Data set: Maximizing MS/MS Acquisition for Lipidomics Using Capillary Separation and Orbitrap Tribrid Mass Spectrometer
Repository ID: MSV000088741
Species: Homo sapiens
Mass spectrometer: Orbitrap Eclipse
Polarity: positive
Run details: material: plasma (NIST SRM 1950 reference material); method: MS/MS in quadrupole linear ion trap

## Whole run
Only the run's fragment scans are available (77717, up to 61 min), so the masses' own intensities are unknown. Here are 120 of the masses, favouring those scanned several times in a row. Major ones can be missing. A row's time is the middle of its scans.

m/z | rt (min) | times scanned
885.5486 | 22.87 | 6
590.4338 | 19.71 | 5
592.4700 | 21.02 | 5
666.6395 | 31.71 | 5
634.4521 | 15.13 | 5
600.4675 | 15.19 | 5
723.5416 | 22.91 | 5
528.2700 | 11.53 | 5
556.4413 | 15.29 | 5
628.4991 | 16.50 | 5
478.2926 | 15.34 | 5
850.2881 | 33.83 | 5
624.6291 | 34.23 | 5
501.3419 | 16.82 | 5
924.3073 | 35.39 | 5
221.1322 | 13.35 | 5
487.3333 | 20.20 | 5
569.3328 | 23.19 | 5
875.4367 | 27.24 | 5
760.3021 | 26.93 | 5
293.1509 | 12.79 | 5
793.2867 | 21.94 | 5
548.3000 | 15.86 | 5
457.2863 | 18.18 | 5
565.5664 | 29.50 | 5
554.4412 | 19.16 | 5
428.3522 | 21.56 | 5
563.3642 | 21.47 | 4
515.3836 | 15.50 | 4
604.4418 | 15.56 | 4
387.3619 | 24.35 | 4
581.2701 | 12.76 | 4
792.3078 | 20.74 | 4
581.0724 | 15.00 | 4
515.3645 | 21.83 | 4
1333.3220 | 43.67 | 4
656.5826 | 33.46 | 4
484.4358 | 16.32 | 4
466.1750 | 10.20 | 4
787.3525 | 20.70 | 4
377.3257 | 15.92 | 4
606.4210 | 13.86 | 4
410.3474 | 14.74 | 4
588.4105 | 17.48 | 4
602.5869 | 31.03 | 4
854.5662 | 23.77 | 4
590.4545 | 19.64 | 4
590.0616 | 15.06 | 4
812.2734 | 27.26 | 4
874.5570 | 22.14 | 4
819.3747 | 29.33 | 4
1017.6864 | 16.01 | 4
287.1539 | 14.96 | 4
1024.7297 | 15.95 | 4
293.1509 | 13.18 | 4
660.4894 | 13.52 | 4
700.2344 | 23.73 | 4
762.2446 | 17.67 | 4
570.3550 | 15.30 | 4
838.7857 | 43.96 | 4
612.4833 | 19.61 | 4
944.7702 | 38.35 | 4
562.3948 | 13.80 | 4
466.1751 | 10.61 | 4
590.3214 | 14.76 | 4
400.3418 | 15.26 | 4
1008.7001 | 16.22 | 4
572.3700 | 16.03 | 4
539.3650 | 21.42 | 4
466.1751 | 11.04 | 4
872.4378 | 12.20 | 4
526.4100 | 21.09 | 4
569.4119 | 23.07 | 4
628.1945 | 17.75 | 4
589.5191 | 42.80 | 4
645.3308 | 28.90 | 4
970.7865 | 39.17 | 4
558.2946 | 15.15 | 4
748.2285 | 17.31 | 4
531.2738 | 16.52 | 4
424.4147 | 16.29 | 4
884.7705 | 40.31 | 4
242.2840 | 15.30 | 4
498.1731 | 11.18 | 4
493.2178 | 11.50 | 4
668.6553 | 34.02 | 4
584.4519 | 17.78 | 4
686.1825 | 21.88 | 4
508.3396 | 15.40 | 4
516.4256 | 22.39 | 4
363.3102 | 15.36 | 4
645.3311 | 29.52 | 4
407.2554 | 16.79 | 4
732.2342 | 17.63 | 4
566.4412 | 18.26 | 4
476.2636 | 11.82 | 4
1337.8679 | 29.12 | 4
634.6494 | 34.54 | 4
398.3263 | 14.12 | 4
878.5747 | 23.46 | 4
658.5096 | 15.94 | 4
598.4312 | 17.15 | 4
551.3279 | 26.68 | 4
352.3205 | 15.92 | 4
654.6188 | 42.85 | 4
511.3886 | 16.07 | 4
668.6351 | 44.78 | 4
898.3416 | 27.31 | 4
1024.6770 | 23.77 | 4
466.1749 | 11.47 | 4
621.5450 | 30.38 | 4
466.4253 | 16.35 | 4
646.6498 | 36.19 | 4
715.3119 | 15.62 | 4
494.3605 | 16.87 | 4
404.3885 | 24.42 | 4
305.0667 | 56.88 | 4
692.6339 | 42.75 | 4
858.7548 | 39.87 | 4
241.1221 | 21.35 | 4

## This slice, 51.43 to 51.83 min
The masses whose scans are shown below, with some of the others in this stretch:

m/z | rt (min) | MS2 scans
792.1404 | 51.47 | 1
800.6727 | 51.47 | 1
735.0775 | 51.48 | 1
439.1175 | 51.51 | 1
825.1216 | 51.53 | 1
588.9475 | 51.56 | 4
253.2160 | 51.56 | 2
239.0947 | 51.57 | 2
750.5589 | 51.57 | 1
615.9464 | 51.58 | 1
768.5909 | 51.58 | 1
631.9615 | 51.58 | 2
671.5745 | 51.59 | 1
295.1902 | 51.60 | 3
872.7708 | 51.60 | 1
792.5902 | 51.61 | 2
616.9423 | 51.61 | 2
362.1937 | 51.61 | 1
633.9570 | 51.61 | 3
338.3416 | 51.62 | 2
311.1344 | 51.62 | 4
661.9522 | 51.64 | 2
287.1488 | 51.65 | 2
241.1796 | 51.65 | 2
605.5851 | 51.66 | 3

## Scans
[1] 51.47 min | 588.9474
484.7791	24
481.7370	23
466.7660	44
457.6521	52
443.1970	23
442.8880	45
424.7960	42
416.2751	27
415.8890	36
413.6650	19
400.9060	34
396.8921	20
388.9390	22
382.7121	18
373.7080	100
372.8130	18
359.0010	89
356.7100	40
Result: Reads as inorganic or metal-containing ion. Estimated probability 0.65.

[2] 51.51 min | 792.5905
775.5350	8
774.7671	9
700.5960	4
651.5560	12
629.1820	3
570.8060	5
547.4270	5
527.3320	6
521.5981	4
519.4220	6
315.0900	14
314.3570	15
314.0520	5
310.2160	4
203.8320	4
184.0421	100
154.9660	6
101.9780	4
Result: Ion formula probably C46H83NO7P+.

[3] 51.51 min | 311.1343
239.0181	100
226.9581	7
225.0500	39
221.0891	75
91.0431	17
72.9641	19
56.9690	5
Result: Reads as siloxane background ion. This scan alone may not settle the call. Estimated probability 0.93.

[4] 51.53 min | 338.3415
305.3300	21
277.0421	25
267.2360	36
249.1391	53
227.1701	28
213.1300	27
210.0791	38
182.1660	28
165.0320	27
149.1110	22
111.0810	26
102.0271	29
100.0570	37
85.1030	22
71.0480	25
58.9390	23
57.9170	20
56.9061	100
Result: Not annotated.

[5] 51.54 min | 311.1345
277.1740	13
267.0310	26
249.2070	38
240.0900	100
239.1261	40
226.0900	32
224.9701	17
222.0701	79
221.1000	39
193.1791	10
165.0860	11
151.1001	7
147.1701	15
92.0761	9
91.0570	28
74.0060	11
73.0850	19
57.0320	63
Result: Reads as siloxane background ion. This scan alone may not settle the call. Estimated probability 0.93.

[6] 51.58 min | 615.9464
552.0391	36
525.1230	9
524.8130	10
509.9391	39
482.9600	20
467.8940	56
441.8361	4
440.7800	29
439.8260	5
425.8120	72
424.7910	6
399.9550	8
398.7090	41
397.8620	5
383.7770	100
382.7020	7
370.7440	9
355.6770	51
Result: Reads as inorganic or metal-containing ion. Estimated probability 0.65.

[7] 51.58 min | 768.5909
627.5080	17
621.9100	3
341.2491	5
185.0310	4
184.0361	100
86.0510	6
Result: Probably PC O-36:4, C44H82NO7P, as [M+H]+. Estimated probability 0.74.
Fragment ions: 627.5080 C37H72O5P+; 184.0361 C4H11NO5P+

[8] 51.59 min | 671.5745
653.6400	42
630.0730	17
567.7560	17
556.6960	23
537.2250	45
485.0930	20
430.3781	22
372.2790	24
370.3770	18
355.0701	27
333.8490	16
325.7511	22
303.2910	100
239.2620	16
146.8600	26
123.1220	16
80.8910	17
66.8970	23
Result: Ion formula probably C45H76NaO2+. This ion alone may not settle the call.

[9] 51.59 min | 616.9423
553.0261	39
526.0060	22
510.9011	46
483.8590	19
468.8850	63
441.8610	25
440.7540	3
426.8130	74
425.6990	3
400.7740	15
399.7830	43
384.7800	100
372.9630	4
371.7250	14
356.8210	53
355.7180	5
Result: Reads as inorganic or metal-containing ion. Estimated probability 0.65.

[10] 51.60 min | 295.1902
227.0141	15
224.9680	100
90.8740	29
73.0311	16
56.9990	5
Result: Reads as siloxane background ion. This scan alone may not settle the call. Estimated probability 0.93.

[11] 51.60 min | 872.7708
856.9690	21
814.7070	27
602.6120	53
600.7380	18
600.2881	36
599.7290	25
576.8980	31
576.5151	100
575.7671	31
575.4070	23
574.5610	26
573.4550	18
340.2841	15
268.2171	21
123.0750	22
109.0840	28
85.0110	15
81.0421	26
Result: Ion formula probably C55H102NO6+.

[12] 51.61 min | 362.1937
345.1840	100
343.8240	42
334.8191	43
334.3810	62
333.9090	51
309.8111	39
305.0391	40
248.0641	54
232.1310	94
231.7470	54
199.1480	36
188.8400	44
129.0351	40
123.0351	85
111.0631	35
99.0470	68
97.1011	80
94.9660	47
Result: Ion formula probably C18H29NNaO5+. This ion alone may not settle the call.

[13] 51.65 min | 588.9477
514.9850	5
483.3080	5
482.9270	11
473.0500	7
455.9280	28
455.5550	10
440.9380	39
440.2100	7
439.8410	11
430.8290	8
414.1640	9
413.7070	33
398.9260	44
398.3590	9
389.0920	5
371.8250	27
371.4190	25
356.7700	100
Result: Reads as inorganic or metal-containing ion. Estimated probability 0.65.

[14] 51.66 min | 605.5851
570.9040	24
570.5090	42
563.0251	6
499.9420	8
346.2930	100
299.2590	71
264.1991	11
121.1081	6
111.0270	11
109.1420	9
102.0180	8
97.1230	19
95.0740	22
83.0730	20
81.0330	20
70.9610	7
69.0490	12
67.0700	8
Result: No confident match or formula.

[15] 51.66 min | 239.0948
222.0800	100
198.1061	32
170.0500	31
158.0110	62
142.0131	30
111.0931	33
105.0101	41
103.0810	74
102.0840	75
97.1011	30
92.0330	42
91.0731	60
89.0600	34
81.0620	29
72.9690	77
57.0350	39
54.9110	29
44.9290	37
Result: No annotation.

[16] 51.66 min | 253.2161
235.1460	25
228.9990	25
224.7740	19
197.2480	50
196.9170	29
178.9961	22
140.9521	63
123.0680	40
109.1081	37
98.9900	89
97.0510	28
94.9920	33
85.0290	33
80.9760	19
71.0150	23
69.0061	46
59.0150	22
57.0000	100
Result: Ion formula probably C16H29O2+. Some main peaks are unassigned, so the spectrum may be mixed.

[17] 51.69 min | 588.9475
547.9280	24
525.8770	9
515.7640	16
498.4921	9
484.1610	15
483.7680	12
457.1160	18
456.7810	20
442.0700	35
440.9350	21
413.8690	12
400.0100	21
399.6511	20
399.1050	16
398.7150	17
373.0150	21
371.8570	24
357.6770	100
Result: Reads as inorganic or metal-containing ion. Estimated probability 0.65.

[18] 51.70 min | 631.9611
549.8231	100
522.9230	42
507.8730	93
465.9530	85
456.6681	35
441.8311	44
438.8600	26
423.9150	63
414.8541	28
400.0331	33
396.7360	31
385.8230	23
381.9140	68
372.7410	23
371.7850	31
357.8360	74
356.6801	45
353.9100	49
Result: Reads as inorganic or metal-containing ion. Estimated probability 0.65.

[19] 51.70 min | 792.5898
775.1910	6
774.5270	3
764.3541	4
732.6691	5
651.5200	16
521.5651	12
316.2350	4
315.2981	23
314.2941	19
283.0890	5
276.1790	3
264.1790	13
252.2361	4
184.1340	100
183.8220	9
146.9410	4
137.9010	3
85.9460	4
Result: Ion formula probably C46H83NO7P+.

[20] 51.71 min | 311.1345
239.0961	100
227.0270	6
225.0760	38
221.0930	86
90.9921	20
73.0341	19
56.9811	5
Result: Reads as siloxane background ion. This scan alone may not settle the call. Estimated probability 0.93.

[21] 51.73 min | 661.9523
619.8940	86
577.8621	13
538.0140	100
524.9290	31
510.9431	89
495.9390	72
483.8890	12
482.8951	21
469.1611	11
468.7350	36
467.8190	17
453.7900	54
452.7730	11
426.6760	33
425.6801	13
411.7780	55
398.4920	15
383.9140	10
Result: Reads as inorganic or metal-containing ion. Estimated probability 0.65.

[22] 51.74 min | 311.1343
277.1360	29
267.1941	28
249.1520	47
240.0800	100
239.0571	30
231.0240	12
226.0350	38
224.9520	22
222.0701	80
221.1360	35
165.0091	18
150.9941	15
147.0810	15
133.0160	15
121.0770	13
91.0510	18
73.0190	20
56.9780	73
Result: Reads as siloxane background ion. This scan alone may not settle the call. Estimated probability 0.93.

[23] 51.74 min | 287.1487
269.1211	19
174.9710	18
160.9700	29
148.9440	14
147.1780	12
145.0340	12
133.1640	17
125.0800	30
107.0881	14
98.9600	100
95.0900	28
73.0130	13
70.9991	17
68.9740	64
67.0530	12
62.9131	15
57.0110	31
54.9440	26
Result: Unknown.

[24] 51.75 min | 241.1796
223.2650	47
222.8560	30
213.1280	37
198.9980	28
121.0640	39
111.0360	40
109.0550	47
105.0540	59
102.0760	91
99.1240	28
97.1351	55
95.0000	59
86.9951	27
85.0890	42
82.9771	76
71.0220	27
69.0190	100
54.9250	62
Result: No annotation.

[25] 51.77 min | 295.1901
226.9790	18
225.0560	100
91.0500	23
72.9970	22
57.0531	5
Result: Reads as siloxane background ion. This scan alone may not settle the call. Estimated probability 0.93.

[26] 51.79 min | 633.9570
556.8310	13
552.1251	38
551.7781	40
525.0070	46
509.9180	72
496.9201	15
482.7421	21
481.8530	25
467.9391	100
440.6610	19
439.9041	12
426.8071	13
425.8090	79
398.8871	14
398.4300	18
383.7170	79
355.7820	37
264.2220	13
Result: Reads as inorganic or metal-containing ion. Estimated probability 0.65.

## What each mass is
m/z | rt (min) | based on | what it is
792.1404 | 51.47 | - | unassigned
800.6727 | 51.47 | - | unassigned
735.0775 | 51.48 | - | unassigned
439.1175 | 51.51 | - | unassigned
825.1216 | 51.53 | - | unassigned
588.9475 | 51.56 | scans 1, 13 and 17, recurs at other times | probably an inorganic or metal-containing ion (perhaps background, or a peak's tail)
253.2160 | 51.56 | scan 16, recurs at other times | tentatively C16H29O2+ (the spectrum may be mixed) (perhaps background, or a peak's tail)
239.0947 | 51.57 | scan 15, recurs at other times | unassigned (perhaps background, or a peak's tail)
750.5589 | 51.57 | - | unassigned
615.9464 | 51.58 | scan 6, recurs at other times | probably an inorganic or metal-containing ion (perhaps background, or a peak's tail)
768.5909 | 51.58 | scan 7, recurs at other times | likely PC O-36:4, C44H82NO7P [M+H]+ (perhaps background, or a peak's tail)
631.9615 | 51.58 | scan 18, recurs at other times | probably an inorganic or metal-containing ion (perhaps background, or a peak's tail)
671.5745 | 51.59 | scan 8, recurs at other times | tentatively C45H76NaO2+ (perhaps background, or a peak's tail)
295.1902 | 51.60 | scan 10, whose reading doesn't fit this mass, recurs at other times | unassigned (perhaps background, or a peak's tail)
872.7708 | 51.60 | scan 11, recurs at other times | tentatively C55H102NO6+ (perhaps background, or a peak's tail)
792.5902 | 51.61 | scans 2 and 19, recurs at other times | tentatively C46H83NO7P+ (perhaps background, or a peak's tail)
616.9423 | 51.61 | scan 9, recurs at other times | probably an inorganic or metal-containing ion (perhaps background, or a peak's tail)
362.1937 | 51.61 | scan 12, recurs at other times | tentatively C18H29NNaO5+ (perhaps background, or a peak's tail)
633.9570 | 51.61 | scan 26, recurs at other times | probably an inorganic or metal-containing ion (perhaps background, or a peak's tail)
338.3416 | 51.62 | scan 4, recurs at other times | unassigned (perhaps background, or a peak's tail)
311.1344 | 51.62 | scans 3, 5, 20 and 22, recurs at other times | probably a siloxane background ion (perhaps background, or a peak's tail)
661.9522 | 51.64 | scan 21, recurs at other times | probably an inorganic or metal-containing ion (perhaps background, or a peak's tail)
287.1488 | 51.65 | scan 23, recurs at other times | unassigned (perhaps background, or a peak's tail)
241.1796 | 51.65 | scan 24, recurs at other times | unassigned (perhaps background, or a peak's tail)
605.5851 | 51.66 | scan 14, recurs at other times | unassigned (perhaps background, or a peak's tail)